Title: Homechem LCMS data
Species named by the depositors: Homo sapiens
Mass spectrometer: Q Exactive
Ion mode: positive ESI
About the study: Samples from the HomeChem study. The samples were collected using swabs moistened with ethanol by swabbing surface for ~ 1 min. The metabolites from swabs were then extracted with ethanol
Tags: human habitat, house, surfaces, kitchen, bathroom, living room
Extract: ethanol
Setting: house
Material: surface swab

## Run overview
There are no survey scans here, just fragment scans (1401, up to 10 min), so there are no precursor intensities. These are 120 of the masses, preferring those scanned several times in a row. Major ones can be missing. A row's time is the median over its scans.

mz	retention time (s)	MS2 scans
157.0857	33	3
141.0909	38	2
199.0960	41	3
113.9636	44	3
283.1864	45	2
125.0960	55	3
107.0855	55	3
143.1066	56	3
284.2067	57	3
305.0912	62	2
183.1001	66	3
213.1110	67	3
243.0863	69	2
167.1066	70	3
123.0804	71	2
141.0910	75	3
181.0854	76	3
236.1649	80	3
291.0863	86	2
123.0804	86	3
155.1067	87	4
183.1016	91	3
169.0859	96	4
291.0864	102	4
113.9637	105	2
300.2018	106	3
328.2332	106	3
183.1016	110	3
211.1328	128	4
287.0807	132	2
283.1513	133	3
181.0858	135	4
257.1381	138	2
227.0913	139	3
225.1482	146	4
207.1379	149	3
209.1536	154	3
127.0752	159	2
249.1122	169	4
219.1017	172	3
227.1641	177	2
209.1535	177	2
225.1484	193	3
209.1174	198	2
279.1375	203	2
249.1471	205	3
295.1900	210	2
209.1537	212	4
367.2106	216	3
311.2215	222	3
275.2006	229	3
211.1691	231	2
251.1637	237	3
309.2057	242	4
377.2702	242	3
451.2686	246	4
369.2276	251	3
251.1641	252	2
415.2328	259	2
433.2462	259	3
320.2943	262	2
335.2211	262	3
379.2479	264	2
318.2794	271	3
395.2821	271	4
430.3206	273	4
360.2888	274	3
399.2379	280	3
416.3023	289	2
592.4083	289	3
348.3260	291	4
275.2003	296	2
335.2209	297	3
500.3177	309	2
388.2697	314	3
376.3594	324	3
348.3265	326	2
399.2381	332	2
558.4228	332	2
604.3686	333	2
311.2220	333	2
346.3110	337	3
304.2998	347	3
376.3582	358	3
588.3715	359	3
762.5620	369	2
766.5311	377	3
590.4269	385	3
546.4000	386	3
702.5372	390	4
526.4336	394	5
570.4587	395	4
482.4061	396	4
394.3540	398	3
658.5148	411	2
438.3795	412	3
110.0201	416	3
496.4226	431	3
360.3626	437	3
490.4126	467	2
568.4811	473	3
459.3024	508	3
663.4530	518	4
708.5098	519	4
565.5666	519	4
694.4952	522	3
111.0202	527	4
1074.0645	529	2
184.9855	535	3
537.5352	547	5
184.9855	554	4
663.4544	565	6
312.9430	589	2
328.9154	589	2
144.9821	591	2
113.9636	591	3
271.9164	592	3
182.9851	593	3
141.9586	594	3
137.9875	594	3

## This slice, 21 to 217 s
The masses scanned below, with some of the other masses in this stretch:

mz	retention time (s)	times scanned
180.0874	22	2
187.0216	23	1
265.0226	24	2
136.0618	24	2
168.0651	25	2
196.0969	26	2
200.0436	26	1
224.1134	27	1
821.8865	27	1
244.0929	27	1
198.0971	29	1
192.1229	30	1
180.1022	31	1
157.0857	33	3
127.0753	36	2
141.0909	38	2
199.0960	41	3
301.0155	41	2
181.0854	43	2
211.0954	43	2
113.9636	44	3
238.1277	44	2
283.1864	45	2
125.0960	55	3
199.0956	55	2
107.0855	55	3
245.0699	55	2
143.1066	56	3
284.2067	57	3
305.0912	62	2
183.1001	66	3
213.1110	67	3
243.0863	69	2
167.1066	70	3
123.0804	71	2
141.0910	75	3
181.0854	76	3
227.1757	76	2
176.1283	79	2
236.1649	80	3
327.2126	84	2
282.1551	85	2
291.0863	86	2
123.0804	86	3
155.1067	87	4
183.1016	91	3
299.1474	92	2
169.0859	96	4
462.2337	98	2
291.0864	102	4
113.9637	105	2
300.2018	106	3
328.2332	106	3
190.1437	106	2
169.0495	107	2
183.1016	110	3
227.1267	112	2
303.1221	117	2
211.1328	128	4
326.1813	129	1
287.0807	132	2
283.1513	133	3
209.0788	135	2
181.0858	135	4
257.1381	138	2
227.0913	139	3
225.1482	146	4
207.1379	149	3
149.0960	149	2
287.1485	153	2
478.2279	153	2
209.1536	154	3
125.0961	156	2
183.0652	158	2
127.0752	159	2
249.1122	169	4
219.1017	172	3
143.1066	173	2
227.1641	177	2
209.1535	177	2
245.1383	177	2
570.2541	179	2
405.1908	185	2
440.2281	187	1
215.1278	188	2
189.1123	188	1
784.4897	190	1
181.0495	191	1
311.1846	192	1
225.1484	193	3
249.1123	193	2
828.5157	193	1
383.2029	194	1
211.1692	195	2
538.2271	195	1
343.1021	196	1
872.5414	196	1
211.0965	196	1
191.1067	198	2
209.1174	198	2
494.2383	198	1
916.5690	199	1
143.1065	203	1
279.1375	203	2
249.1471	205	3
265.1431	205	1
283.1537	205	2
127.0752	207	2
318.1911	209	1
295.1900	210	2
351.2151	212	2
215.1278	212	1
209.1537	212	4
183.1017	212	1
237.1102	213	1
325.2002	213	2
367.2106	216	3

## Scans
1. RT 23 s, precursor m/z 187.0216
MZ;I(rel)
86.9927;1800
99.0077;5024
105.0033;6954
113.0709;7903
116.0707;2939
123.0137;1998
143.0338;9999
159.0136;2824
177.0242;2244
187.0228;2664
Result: Unknown.

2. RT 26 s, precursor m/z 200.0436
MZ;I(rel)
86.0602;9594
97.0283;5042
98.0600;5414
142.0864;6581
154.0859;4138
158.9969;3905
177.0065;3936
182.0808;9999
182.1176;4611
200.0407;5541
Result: By mass alone: 97.0283 C5H5O2+.

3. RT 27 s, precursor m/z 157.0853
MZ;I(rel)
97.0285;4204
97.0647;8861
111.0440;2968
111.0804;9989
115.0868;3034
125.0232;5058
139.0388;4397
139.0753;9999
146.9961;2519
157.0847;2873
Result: Likely formula C8H12O3 ([M+H]+, ion C8H13O3+). Confidence 0.79.
Annotated peaks: 97.0285: C5H5O2+ (loss of C3H8O); 97.0647: C6H9O+ (loss of C2H4O2); 111.0440: C6H7O2+ (loss of C2H6O); 111.0804: C7H11O+ (loss of CH2O2); 139.0753: C8H11O2+ (loss of H2O); 157.0847: C8H13O3+ (precursor)

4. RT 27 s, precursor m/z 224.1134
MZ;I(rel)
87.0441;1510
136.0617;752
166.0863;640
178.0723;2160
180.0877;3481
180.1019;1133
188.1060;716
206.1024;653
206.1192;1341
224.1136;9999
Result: Ion formula probably C9H14N5O2+. This scan alone may not settle the call. Confidence 0.72.
Annotated peaks: 87.0441: C4H7O2+; 136.0617: C5H6N5+ (loss of C4H8O2); 178.0723: C7H8N5O+ (loss of C2H6O); 180.0877: C7H10N5O+ (loss of C2H4O); 224.1136: C9H14N5O2+ (precursor)

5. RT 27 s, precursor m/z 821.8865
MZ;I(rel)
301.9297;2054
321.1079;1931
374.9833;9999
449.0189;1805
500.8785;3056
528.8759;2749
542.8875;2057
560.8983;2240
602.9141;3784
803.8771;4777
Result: Ion formula C32H24Br3KN3O6+; adduct and structure open.

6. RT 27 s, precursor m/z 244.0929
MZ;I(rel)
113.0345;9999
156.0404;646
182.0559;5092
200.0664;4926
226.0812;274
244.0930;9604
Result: Ion formula probably C9H14N3O5+. This scan alone may not settle the call. Confidence 0.75.
Annotated peaks: 113.0345: C4H5N2O2+; 156.0404: C5H6N3O3+ (loss of C4H8O2); 182.0559: C7H8N3O3+ (loss of C2H6O2); 200.0664: C7H10N3O4+ (loss of C2H4O); 244.0930: C9H14N3O5+ (precursor)

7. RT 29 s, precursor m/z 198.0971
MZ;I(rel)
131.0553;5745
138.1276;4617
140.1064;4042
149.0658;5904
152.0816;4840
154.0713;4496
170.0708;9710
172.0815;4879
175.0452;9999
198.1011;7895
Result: Ion formula probably C6H16NO6+. This scan alone may not settle the call.

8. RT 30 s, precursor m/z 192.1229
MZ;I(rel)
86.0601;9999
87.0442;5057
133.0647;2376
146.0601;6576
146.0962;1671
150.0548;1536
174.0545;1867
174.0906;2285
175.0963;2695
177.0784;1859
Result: [M+H]+ of C8H17NO4; best candidate, uncertain: 2-(2-hydroxyethoxy)ethyl 4-aminobutanoate, NCCCC(=O)OCCOCCO. Confidence 0.52.
Annotated peaks: 86.0601: C4H8NO+; 87.0442: C4H7O2+; 175.0963: C8H15O4+ (loss of NH3)
Chance of each structure for C8H17NO4 [M+H]+: 2-(2-hydroxyethoxy)ethyl 4-aminobutanoate, NCCCC(=O)OCCOCCO (0.52); none of these (0.48)

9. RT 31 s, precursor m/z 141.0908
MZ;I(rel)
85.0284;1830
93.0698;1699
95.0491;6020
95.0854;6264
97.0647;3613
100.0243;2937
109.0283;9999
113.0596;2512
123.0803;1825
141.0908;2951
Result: Ion formula C8H13O2+; adduct and structure open. Confidence 0.99.
Annotated peaks: 85.0284: C4H5O2+ (loss of C4H8); 93.0698: C7H9+ (loss of CH4O2); 95.0491: C6H7O+ (loss of C2H6O); 95.0854: C7H11+ (loss of CH2O2); 97.0647: C6H9O+ (loss of C2H4O); 113.0596: C6H9O2+ (loss of C2H4); 123.0803: C8H11O+ (loss of H2O); 141.0908: C8H13O2+ (precursor)

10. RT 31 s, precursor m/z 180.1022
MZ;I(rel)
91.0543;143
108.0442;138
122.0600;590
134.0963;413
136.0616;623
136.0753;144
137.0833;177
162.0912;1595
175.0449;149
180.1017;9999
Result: Likely formula C10H13NO2 ([M+H]+, ion C10H14NO2+). Confidence 0.75.
Annotated peaks: 91.0543: C7H7+ (loss of C3H7NO2); 108.0442: C6H6NO+ (loss of C4H8O); 122.0600: C7H8NO+ (loss of C3H6O); 134.0963: C9H12N+ (loss of CH2O2); 136.0753: C8H10NO+ (loss of C2H4O); 137.0833: C8H11NO+•; 162.0912: C10H12NO+ (loss of H2O); 180.1017: C10H14NO2+ (precursor)
Chance of each structure for C10H13NO2 [M+H]+: Maltoxazine, O=C1CCC2=C1N1CCCC1OC2 (0.06); CC(O)=C1CC(=O)C2=C1CCCN2 (0.04); none of these (0.90)

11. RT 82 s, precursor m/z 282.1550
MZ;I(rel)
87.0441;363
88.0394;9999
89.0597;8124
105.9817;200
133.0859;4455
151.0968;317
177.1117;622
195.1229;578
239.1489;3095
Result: [M+H]+ of C11H23NO7; best candidate, uncertain: NC(=O)OCCOCCOCCOCCOCCO. Confidence 0.68.
Annotated peaks: 88.0394: C3H6NO2+; 89.0597: C4H9O2+; 133.0859: C6H13O3+; 177.1117: C8H17O4+; 195.1229: C8H19O5+ (loss of C3H5NO2); 239.1489: C10H23O6+ (loss of HNCO)
Chance of each structure for C11H23NO7 [M+H]+: NC(=O)OCCOCCOCCOCCOCCO (0.68); none of these (0.32)

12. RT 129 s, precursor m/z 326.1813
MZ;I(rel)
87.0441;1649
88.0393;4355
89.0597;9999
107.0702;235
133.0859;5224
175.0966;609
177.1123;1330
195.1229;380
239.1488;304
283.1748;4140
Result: [M+H]+ of C13H27NO8; best candidate, uncertain: NC(=O)OCCOCCOCCOCCOCCOCCO. Confidence 0.68.
Annotated peaks: 87.0441: C4H7O2+; 88.0393: C3H6NO2+; 89.0597: C4H9O2+; 133.0859: C6H13O3+; 175.0966: C8H15O4+; 177.1123: C8H17O4+; 283.1748: C12H27O7+ (loss of HNCO)
Chance of each structure for C13H27NO8 [M+H]+: NC(=O)OCCOCCOCCOCCOCCOCCO (0.68); none of these (0.32)

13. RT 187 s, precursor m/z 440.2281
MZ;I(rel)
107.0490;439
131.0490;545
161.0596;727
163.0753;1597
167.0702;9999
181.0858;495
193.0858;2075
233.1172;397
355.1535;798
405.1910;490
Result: [M+NH4]+ of C22H30O8; best candidate, uncertain: 5,5'-Dimethoxysecoisolariciresinol, COc1cc(CC(CO)C(CO)Cc2cc(OC)c(O)c(OC)c2)cc(OC)c1O. Confidence 0.54.
Annotated peaks: 107.0490: C7H7O+; 131.0490: C9H7O+; 161.0596: C10H9O2+; 163.0753: C10H11O2+; 167.0702: C9H11O3+; 181.0858: C10H13O3+; 193.0858: C11H13O3+; 355.1535: C21H23O5+; 405.1910: C22H29O7+ (loss of H2O + NH3)
Chance of each structure for C22H30O8 [M+NH4]+: 5,5'-Dimethoxysecoisolariciresinol, COc1cc(CC(CO)C(CO)Cc2cc(OC)c(O)c(OC)c2)cc(OC)c1O (0.54); none of these (0.46)

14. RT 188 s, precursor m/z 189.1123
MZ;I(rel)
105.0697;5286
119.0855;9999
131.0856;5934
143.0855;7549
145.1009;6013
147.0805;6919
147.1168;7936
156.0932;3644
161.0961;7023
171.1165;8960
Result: Likely formula C9H16O4 ([M+H]+, ion C9H17O4+).

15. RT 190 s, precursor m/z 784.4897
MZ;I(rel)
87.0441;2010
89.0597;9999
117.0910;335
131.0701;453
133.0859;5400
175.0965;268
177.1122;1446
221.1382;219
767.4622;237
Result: [M+NH4]+ of C34H70O18, probably HO-PEG17-OH, OCCOCCOCCOCCOCCOCCOCCOCCOCCOCCOCCOCCOCCOCCOCCOCCOCCO. Confidence 0.87.
Annotated peaks: 87.0441: C4H7O2+; 89.0597: C4H9O2+ (*CCOCCO); 131.0701: C6H11O3+; 133.0859: C6H13O3+ (*CCOCCOCCO); 177.1122: C8H17O4+ (*CCOCCOCCOCCO)
Chance of each structure for C34H70O18 [M+NH4]+: HO-PEG17-OH, OCCOCCOCCOCCOCCOCCOCCOCCOCCOCCOCCOCCOCCOCCOCCOCCOCCO (0.87); none of these (0.13)

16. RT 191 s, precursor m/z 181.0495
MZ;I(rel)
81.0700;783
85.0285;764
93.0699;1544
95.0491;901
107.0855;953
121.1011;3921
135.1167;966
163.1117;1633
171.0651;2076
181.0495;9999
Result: Ion formula C9H9O4+; adduct and structure open.

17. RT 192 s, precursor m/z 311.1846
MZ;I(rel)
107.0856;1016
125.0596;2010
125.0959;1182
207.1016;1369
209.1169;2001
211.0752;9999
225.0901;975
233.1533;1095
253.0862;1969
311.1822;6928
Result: Reads as calcium adduct ion (CaC11H31N2O5+). Confidence 0.59.

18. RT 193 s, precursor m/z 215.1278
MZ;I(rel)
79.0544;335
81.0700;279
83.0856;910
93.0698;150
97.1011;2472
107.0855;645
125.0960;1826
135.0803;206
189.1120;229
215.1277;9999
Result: [M+H]+ of C11H18O4; best candidate, uncertain: Ethylene azelate, O=C1CCCCCCCC(=O)OCCO1. Confidence 0.52.
Annotated peaks: 79.0544: C6H7+; 81.0700: C6H9+; 83.0856: C6H11+; 93.0698: C7H9+; 97.1011: C7H13+; 107.0855: C8H11+; 125.0960: C8H13O+ (loss of C3H6O3); 135.0803: C9H11O+; 189.1120: C9H17O4+ (loss of C2H2); 215.1277: C11H19O4+ (precursor)
Chance of each structure: Ethylene azelate, O=C1CCCCCCCC(=O)OCCO1 as [M+H]+ (0.52); 9-(2-hydroxyethoxy)-9-oxononanoic acid, O=C(O)CCCCCCCC(=O)OCCO as [M+H-H2O]+ (in silico) (0.05); none of these (0.43)

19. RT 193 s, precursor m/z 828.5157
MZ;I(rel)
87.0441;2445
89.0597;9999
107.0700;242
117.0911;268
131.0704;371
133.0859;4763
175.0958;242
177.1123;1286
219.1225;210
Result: [M+NH4]+ of C36H74O19, probably OCCOCCOCCOCCOCCOCCOCCOCCOCCOCCOCCOCCOCCOCCOCCOCCOCCOCCO. Confidence 0.70.
Annotated peaks: 87.0441: C4H7O2+; 89.0597: C4H9O2+ (*CCOCCO); 133.0859: C6H13O3+ (*CCOCCOCCO); 177.1123: C8H17O4+ (*CCOCCOCCOCCO)
Chance of each structure for C36H74O19 [M+NH4]+: OCCOCCOCCOCCOCCOCCOCCOCCOCCOCCOCCOCCOCCOCCOCCOCCOCCOCCO (0.70); none of these (0.30)

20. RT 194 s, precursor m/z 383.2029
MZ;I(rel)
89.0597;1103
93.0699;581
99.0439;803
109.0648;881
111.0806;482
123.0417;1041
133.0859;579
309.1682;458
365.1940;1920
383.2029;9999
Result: Ion formula probably C18H32NaO7+. This scan alone may not settle the call. Confidence 0.68.
Annotated peaks: 89.0597: C4H9O2+; 93.0699: C7H9+; 99.0439: C5H7O2+; 109.0648: C7H9O+; 111.0806: C7H11O+; 123.0417: C5H8NaO2+; 133.0859: C6H13O3+; 309.1682: C15H26NaO5+ (loss of C3H6O2); 365.1940: C18H30NaO6+ (loss of H2O); 383.2029: C18H32NaO7+ (precursor)

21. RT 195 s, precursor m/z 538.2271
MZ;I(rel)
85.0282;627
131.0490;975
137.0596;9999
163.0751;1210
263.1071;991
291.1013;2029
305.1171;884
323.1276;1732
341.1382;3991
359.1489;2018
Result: Tentatively Matairesinoside, COc1cc(CC2COC(=O)C2Cc2ccc(OC3OC(CO)C(O)C(O)C3O)c(OC)c2)ccc1O or a related isomer (C26H32O11, [M+NH4]+). Confidence 0.52.
Annotated peaks: 85.0282: C4H5O2+; 131.0490: C9H7O+; 137.0596: C8H9O2+; 163.0751: C10H11O2+; 263.1071: C18H15O2+; 291.1013: C19H15O3+; 341.1382: C20H21O5+; 359.1489: C20H23O6+

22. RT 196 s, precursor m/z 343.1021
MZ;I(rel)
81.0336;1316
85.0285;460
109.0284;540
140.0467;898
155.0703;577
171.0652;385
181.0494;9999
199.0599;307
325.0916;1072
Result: Tentatively COc1cc(C(=O)OCC2OC(O)C(O)C(O)C2O)cc(OC)c1O or a related isomer (C15H20O10, [M+H-H2O]+). Confidence 0.59.
Annotated peaks: 81.0336: C5H5O+; 85.0285: C4H5O2+; 109.0284: C6H5O2+; 155.0703: C8H11O3+; 181.0494: C9H9O4+; 325.0916: C15H17O8+ (loss of H2O)

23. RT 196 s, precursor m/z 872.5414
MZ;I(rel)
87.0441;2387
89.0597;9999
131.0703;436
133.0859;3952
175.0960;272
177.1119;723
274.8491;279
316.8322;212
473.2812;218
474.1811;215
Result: [M+NH4]+ of C38H78O20, probably OCCOCCOCCOCCOCCOCCOCCOCCOCCOCCOCCOCCOCCOCCOCCOCCOCCOCCOCCO. Confidence 0.73.
Annotated peaks: 87.0441: C4H7O2+; 89.0597: C4H9O2+ (*CCOCCO); 131.0703: C6H11O3+; 133.0859: C6H13O3+ (*CCOCCOCCO); 177.1119: C8H17O4+ (*CCOCCOCCOCCO)
Chance of each structure for C38H78O20 [M+NH4]+: OCCOCCOCCOCCOCCOCCOCCOCCOCCOCCOCCOCCOCCOCCOCCOCCOCCOCCOCCO (0.73); none of these (0.27)

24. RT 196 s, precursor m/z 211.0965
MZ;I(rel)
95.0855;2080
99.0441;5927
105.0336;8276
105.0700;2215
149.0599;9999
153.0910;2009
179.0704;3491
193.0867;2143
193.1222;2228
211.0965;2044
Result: [M+H]+ of C11H14O4; best candidate, uncertain: 2-(2-Hydroxyethoxy)ethyl benzoate, O=C(OCCOCCO)c1ccccc1. Confidence 0.54.
Annotated peaks: 95.0855: C7H11+; 99.0441: C5H7O2+; 105.0336: C7H5O+; 105.0700: C8H9+; 149.0599: C9H9O2+ (loss of C2H6O2); 153.0910: C9H13O2+ (loss of C2H2O2); 179.0704: C10H11O3+ (loss of CH4O); 193.0867: C11H13O3+ (loss of H2O); 211.0965: C11H15O4+ (precursor)
Chance of each structure for C11H14O4 [M+H]+: 2-(2-Hydroxyethoxy)ethyl benzoate, O=C(OCCOCCO)c1ccccc1 (0.54); none of these (0.46)

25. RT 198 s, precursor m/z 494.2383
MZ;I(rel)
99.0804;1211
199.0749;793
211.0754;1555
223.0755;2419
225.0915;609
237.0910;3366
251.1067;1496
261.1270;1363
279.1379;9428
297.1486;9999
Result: Tentatively OCC1OC(OC2CCc3ccc(O)c(c3)-c3cc(ccc3O)CCC(O)C2)C(O)C(O)C1O or a related isomer (C25H32O9, [M+NH4]+). Confidence 0.51.
Annotated peaks: 99.0804: C6H11O+; 199.0749: C13H11O2+; 211.0754: C14H11O2+; 223.0755: C15H11O2+; 225.0915: C15H13O2+; 237.0910: C16H13O2+; 251.1067: C17H15O2+; 261.1270: C19H17O+; 297.1486: C19H21O3+
Chance of each structure for C25H32O9 [M+NH4]+: OCC1OC(OC2CCc3ccc(O)c(c3)-c3cc(ccc3O)CCC(O)C2)C(O)C(O)C1O (0.26); none of these (0.74)

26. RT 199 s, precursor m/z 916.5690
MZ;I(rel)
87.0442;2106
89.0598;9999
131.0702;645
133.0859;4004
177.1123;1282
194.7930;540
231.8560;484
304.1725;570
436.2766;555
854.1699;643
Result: [M+NH4]+ of C40H82O21, probably OCCOCCOCCOCCOCCOCCOCCOCCOCCOCCOCCOCCOCCOCCOCCOCCOCCOCCOCCOCCO. Confidence 0.76.
Annotated peaks: 87.0442: C4H7O2+; 89.0598: C4H9O2+ (*CCOCCO); 131.0702: C6H11O3+; 133.0859: C6H13O3+ (*CCOCCOCCO); 177.1123: C8H17O4+ (*CCOCCOCCOCCO)
Chance of each structure for C40H82O21 [M+NH4]+: OCCOCCOCCOCCOCCOCCOCCOCCOCCOCCOCCOCCOCCOCCOCCOCCOCCOCCOCCOCCO (0.76); none of these (0.24)

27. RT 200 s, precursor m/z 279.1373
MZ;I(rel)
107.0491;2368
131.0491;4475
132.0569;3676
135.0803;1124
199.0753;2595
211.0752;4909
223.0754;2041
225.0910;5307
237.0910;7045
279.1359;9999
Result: Losses from the precursor: C3H6 to 237.0910, C4H8 to 223.0754, C5H8 to 211.0752. Candidate ion formulas, none certain: C19H19O2+ 0.81; C11H23N2O4S+ 0.17. Under C19H19O2+: peaks explained: 237.0910 C16H13O2+, 225.0910 C15H13O2+, 223.0754 C15H11O2+, 211.0752 C14H11O2+, 199.0753 C13H11O2+, 135.0803 C9H11O+, 131.0491 C9H7O+, 107.0491 C7H7O+.

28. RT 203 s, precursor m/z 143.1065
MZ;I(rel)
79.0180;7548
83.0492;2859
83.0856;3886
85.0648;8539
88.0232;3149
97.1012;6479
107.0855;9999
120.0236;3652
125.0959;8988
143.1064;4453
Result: Ion formula C8H15O2+; adduct and structure open. Confidence 1.00.
Annotated peaks: 83.0492: C5H7O+ (loss of C3H8O); 83.0856: C6H11+ (loss of C2H4O2); 85.0648: C5H9O+ (loss of C3H6O); 97.1012: C7H13+ (loss of CH2O2); 107.0855: C8H11+ (loss of 2 H2O); 125.0959: C8H13O+ (loss of H2O); 143.1064: C8H15O2+ (precursor)

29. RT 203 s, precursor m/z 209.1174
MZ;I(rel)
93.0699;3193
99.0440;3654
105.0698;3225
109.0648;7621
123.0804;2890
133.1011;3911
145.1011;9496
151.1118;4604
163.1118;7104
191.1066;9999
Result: Ion formula C12H17O3+; adduct and structure open. Confidence 1.00.
Annotated peaks: 93.0699: C7H9+; 99.0440: C5H7O2+; 105.0698: C8H9+; 109.0648: C7H9O+; 123.0804: C8H11O+ (loss of C4H6O2); 133.1011: C10H13+ (loss of C2H4O3); 145.1011: C11H13+ (loss of CH2O2 + H2O); 151.1118: C10H15O+ (loss of C2H2O2); 163.1118: C11H15O+ (loss of CH2O2); 191.1066: C12H15O2+ (loss of H2O)

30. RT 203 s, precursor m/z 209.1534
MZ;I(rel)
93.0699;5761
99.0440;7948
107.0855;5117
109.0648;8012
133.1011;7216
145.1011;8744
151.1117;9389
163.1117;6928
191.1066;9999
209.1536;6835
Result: Likely formula C13H20O2 ([M+H]+, ion C13H21O2+). Confidence 0.83.
Annotated peaks: 93.0699: C7H9+; 99.0440: C5H7O2+; 107.0855: C8H11+; 109.0648: C7H9O+; 133.1011: C10H13+ (loss of C3H8O2); 145.1011: C11H13+; 151.1117: C10H15O+ (loss of C3H6O); 163.1117: C11H15O+ (loss of C2H6O); 209.1536: C13H21O2+ (precursor)

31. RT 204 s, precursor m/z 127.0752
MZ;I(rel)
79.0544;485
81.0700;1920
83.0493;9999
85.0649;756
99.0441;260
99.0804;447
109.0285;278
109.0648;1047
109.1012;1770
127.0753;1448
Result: Ion formula C7H11O2+; adduct and structure open. Confidence 1.00.
Annotated peaks: 79.0544: C6H7+ (loss of CH4O2); 81.0700: C6H9+ (loss of CH2O2); 83.0493: C5H7O+ (loss of C2H4O); 85.0649: C5H9O+ (loss of C2H2O); 99.0804: C6H11O+ (loss of CO); 109.0648: C7H9O+ (loss of H2O); 127.0753: C7H11O2+ (precursor)

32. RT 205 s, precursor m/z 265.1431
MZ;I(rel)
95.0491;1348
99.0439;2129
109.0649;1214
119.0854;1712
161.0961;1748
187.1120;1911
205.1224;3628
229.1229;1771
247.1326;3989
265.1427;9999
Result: Ion formula C15H21O4+; adduct and structure open. Confidence 1.00.
Annotated peaks: 95.0491: C6H7O+; 99.0439: C5H7O2+; 109.0649: C7H9O+; 119.0854: C9H11+; 161.0961: C11H13O+; 187.1120: C13H15O+ (loss of C2H6O3); 205.1224: C13H17O2+ (loss of C2H4O2); 229.1229: C15H17O2+ (loss of 2 H2O); 247.1326: C15H19O3+ (loss of H2O); 265.1427: C15H21O4+ (precursor)

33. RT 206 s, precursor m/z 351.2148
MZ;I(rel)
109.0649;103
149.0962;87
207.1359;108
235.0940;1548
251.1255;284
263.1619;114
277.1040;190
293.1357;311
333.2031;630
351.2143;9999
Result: Likely formula C18H32O5 ([M+Na]+, ion C18H32NaO5+). Confidence 0.74.
Annotated peaks: 109.0649: C7H9O+; 149.0962: C10H13O+; 207.1359: C11H20NaO2+; 235.0940: C11H16NaO4+; 251.1255: C12H20NaO4+; 263.1619: C14H24NaO3+ (loss of C4H8O2); 293.1357: C14H22NaO5+ (loss of C4H10); 333.2031: C18H30NaO4+ (loss of H2O); 351.2143: C18H32NaO5+ (precursor)

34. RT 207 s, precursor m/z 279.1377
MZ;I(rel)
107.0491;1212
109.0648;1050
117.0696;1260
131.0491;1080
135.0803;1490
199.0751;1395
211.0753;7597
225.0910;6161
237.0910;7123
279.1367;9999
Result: Ion formula probably C19H19O2+. Confidence 0.56.
Annotated peaks: 107.0491: C7H7O+; 109.0648: C7H9O+; 117.0696: C9H9+; 131.0491: C9H7O+; 135.0803: C9H11O+; 199.0751: C13H11O2+ (loss of C6H8); 211.0753: C14H11O2+ (loss of C5H8); 225.0910: C15H13O2+ (loss of C4H6); 237.0910: C16H13O2+ (loss of C3H6); 279.1367: C19H19O2+ (precursor)

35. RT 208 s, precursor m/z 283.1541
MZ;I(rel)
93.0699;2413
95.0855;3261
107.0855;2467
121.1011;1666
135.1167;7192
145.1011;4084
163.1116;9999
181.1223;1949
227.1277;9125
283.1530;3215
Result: Ion formula C15H23O5+; adduct and structure open. Confidence 1.00.
Annotated peaks: 93.0699: C7H9+; 95.0855: C7H11+; 107.0855: C8H11+; 121.1011: C9H13+; 135.1167: C10H15+; 145.1011: C11H13+; 163.1116: C11H15O+; 181.1223: C11H17O2+; 227.1277: C12H19O4+ (loss of C3H4O); 283.1530: C15H23O5+ (precursor)

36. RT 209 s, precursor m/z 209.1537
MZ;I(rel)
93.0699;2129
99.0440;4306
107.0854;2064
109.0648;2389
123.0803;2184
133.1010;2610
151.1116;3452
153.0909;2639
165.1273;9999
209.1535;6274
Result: Ion formula C13H21O2+; adduct and structure open. Confidence 1.00.
Annotated peaks: 93.0699: C7H9+; 99.0440: C5H7O2+; 107.0854: C8H11+; 109.0648: C7H9O+; 123.0803: C8H11O+ (loss of C5H10O); 133.1010: C10H13+ (loss of C3H8O2); 151.1116: C10H15O+ (loss of C3H6O); 153.0909: C9H13O2+ (loss of C4H8); 165.1273: C11H17O+ (loss of C2H4O); 209.1535: C13H21O2+ (precursor)

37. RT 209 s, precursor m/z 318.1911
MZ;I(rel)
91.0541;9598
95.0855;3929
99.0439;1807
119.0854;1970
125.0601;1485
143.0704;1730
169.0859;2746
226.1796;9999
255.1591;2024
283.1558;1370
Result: Ion formula probably C15H28NO6+. Confidence 0.61.
Annotated peaks: 91.0541: C7H7+; 95.0855: C7H11+; 99.0439: C5H7O2+; 119.0854: C9H11+; 125.0601: C7H9O2+; 143.0704: C7H11O3+; 169.0859: C9H13O3+; 226.1796: C13H24NO2+ (loss of C2H4O4); 255.1591: C14H23O4+ (loss of CH5NO2)
Chance of each structure for C15H24O6 [M+NH4]+: CC1CCC2C(C)(O)C(O)OC3OC4(C)CCC1C32OO4 (0.16); CC1CCC2C(C)C(OO)OC3OC4(C)CCC1C32OO4 (0.03); none of these (0.81)

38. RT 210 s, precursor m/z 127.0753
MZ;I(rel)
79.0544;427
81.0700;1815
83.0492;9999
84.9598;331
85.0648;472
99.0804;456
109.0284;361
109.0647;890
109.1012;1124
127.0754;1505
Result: Ion formula C7H11O2+; adduct and structure open. Confidence 1.00.
Annotated peaks: 79.0544: C6H7+ (loss of CH4O2); 81.0700: C6H9+ (loss of CH2O2); 83.0492: C5H7O+ (loss of C2H4O); 85.0648: C5H9O+ (loss of C2H2O); 99.0804: C6H11O+ (loss of CO); 109.0647: C7H9O+ (loss of H2O); 127.0754: C7H11O2+ (precursor)

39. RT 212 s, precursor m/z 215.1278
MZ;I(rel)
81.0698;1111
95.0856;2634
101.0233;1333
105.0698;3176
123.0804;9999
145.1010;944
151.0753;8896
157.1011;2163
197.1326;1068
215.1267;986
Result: Likely formula C11H18O4 ([M+H]+, ion C11H19O4+). Confidence 0.94.
Annotated peaks: 81.0698: C6H9+; 95.0856: C7H11+; 101.0233: C4H5O3+; 105.0698: C8H9+; 123.0804: C8H11O+ (loss of C3H8O3); 151.0753: C9H11O2+; 215.1267: C11H19O4+ (precursor)

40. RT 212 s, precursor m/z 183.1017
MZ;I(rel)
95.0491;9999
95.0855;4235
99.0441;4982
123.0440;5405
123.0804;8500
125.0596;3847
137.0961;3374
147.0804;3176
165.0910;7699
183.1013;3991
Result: Ion formula C10H15O3+; adduct and structure open. Confidence 1.00.
Annotated peaks: 95.0491: C6H7O+ (loss of C4H8O2); 95.0855: C7H11+ (loss of C3H4O3); 99.0441: C5H7O2+ (loss of C5H8O); 123.0440: C7H7O2+ (loss of C3H8O); 123.0804: C8H11O+ (loss of C2H4O2); 125.0596: C7H9O2+ (loss of C3H6O); 137.0961: C9H13O+ (loss of CH2O2); 147.0804: C10H11O+ (loss of 2 H2O); 165.0910: C10H13O2+ (loss of H2O); 183.1013: C10H15O3+ (precursor)

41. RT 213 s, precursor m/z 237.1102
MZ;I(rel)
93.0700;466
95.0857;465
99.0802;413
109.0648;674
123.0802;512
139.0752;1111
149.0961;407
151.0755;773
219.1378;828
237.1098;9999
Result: Comes out with scan 39, and together they fit one molecule, C11H18O4, as [M+H]+ there and [M+Na]+ here. That would make the ion C11H18NaO4+.
Annotated peaks: 93.0700: C7H9+; 95.0857: C7H11+; 99.0802: C6H11O+; 109.0648: C7H9O+; 123.0802: C8H11O+; 139.0752: C8H11O2+ (loss of C3H7NaO2); 149.0961: C10H13O+; 151.0755: C9H11O2+; 237.1098: C11H18NaO4+ (precursor)

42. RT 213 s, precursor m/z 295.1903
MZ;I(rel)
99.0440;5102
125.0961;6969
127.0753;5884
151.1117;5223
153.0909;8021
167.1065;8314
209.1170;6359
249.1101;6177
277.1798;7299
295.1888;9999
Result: Ion formula C17H27O4+; adduct and structure open. Confidence 0.99.
Annotated peaks: 99.0440: C5H7O2+; 125.0961: C8H13O+; 127.0753: C7H11O2+; 151.1117: C10H15O+; 153.0909: C9H13O2+; 167.1065: C10H15O2+; 209.1170: C12H17O3+ (loss of C5H10O); 277.1798: C17H25O3+ (loss of H2O); 295.1888: C17H27O4+ (precursor)

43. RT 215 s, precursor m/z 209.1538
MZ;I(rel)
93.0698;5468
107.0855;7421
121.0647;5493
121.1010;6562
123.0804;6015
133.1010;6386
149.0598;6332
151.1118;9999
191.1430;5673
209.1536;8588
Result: Ion formula C13H21O2+; adduct and structure open. Confidence 1.00.
Annotated peaks: 93.0698: C7H9+; 107.0855: C8H11+; 121.0647: C8H9O+ (loss of C5H12O); 121.1010: C9H13+ (loss of C4H8O2); 123.0804: C8H11O+ (loss of C5H10O); 133.1010: C10H13+ (loss of C3H8O2); 151.1118: C10H15O+ (loss of C3H6O); 191.1430: C13H19O+ (loss of H2O); 209.1536: C13H21O2+ (precursor)

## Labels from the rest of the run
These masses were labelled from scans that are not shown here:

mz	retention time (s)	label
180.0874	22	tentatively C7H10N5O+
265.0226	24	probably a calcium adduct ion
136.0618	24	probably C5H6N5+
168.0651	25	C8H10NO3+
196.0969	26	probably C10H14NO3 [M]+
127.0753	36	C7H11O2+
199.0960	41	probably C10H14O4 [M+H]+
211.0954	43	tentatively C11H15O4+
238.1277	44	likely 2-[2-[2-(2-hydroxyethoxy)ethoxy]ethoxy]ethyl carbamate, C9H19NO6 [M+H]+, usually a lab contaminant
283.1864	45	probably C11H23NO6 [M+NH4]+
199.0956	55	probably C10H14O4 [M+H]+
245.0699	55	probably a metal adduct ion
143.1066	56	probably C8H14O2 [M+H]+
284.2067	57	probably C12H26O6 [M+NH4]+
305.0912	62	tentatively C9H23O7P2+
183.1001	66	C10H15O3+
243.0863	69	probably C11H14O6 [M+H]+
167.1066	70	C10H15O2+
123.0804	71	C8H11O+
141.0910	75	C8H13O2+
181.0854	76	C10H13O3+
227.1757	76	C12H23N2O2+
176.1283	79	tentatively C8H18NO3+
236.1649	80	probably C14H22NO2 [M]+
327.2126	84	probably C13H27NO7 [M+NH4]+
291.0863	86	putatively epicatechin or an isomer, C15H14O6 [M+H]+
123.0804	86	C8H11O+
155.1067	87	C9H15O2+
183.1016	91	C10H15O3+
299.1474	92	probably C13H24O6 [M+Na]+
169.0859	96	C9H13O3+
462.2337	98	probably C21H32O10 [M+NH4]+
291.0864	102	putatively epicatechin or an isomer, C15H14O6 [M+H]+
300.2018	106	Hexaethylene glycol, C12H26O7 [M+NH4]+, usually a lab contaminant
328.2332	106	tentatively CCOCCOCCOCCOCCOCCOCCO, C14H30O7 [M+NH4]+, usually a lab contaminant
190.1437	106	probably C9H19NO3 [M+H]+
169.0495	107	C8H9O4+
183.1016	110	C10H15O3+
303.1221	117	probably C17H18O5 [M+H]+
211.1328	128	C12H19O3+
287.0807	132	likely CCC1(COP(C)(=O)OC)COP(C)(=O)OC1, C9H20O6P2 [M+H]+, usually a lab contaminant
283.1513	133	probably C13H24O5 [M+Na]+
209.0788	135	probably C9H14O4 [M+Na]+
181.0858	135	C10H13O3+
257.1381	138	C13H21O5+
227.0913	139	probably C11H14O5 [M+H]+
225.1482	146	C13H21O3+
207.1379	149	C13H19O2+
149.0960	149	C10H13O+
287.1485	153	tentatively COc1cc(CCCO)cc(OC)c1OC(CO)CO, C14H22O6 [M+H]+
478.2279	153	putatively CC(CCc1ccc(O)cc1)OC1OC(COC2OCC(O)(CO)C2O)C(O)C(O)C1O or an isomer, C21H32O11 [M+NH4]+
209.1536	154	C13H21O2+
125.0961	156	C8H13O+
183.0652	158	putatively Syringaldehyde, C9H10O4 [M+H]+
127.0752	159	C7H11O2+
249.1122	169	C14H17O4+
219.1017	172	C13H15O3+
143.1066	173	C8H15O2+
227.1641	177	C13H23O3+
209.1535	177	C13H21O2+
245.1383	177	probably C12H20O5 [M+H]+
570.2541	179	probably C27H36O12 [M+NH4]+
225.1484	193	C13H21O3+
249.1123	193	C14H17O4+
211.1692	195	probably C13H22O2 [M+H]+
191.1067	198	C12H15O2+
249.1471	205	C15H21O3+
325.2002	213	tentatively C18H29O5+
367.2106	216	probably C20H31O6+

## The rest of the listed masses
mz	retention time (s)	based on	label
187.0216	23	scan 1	not assigned
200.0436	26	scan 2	not assigned
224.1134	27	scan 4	tentatively C9H14N5O2+
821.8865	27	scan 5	probably C32H24Br3KN3O6+
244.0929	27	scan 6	tentatively C9H14N3O5+
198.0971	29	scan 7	tentatively C6H16NO6+
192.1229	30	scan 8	tentatively 2-(2-hydroxyethoxy)ethyl 4-aminobutanoate, C8H17NO4 [M+H]+
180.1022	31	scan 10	probably C10H13NO2 [M+H]+
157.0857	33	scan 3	probably C8H12O3 [M+H]+
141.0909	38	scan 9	C8H13O2+
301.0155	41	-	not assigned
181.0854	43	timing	probably [M+H-H2O]+ of the molecule that gives 199.0960 (C10H14O4)
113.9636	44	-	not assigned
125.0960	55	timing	probably [M+H-H2O]+ of the molecule that gives 143.1066 (C8H14O2)
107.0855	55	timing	probably [M+H-2H2O]+ of the molecule that gives 143.1066 (C8H14O2)
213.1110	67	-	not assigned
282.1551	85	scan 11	tentatively NC(=O)OCCOCCOCCOCCOCCO, C11H23NO7 [M+H]+, usually a lab contaminant
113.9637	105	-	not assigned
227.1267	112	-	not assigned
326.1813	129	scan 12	tentatively NC(=O)OCCOCCOCCOCCOCCOCCO, C13H27NO8 [M+H]+, usually a lab contaminant
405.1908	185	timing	probably [M+H-H2O]+ of the molecule that gives 440.2281 (tentatively 5,5'-Dimethoxysecoisolariciresinol)
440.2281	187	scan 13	tentatively 5,5'-Dimethoxysecoisolariciresinol, C22H30O8 [M+NH4]+
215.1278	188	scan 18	tentatively Ethylene azelate, C11H18O4 [M+H]+, usually a lab contaminant
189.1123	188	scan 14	probably C9H16O4 [M+H]+
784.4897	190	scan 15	likely HO-PEG17-OH, C34H70O18 [M+NH4]+, usually a lab contaminant
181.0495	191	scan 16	probably C9H9O4+
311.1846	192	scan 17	probably a calcium adduct ion
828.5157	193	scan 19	likely OCCOCCOCCOCCOCCOCCOCCOCCOCCOCCOCCOCCOCCOCCOCCOCCOCCOCCO, C36H74O19 [M+NH4]+, usually a lab contaminant
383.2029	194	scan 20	tentatively C18H32NaO7+
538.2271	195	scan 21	tentatively Matairesinoside or an isomer, C26H32O11 [M+NH4]+
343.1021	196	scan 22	tentatively COc1cc(C(=O)OCC2OC(O)C(O)C(O)C2O)cc(OC)c1O or an isomer, C15H20O10 [M+H-H2O]+
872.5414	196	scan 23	likely OCCOCCOCCOCCOCCOCCOCCOCCOCCOCCOCCOCCOCCOCCOCCOCCOCCOCCOCCO, C38H78O20 [M+NH4]+, usually a lab contaminant
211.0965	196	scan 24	tentatively 2-(2-Hydroxyethoxy)ethyl benzoate, C11H14O4 [M+H]+, usually a lab contaminant
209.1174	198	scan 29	C12H17O3+
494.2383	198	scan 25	tentatively OCC1OC(OC2CCc3ccc(O)c(c3)-c3cc(ccc3O)CCC(O)C2)C(O)C(O)C1O or an isomer, C25H32O9 [M+NH4]+
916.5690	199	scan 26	likely OCCOCCOCCOCCOCCOCCOCCOCCOCCOCCOCCOCCOCCOCCOCCOCCOCCOCCOCCOCCO, C40H82O21 [M+NH4]+, usually a lab contaminant
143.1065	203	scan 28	C8H15O2+
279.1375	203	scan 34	tentatively C19H19O2+
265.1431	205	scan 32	C15H21O4+
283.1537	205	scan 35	C15H23O5+
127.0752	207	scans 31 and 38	C7H11O2+
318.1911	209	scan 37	tentatively C15H28NO6+
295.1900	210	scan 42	C17H27O4+
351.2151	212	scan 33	probably C18H32O5 [M+Na]+
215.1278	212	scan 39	probably C11H18O4 [M+H]+
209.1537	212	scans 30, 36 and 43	probably C13H20O2 [M+H]+
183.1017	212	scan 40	C10H15O3+
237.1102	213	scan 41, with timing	probably [M+Na]+ of the molecule that gives 215.1278 (C11H18O4)

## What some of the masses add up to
- At 41 s, 2 masses probably come from one molecule, C10H14O4: 199.0960 [M+H]+ and 181.0854 [M+H-H2O]+.
- At 56 s, 3 masses probably come from one molecule, C8H14O2: 143.1066 [M+H]+, 125.0960 [M+H-H2O]+ and 107.0855 [M+H-2H2O]+.
- At 187 s, 2 masses probably come from one molecule, tentatively 5,5'-Dimethoxysecoisolariciresinol (C22H30O8): 440.2281 [M+NH4]+ and 405.1908 [M+H-H2O]+.
- At 212 s, 2 masses probably come from one molecule, C11H18O4: 215.1278 [M+H]+ and 237.1102 [M+Na]+.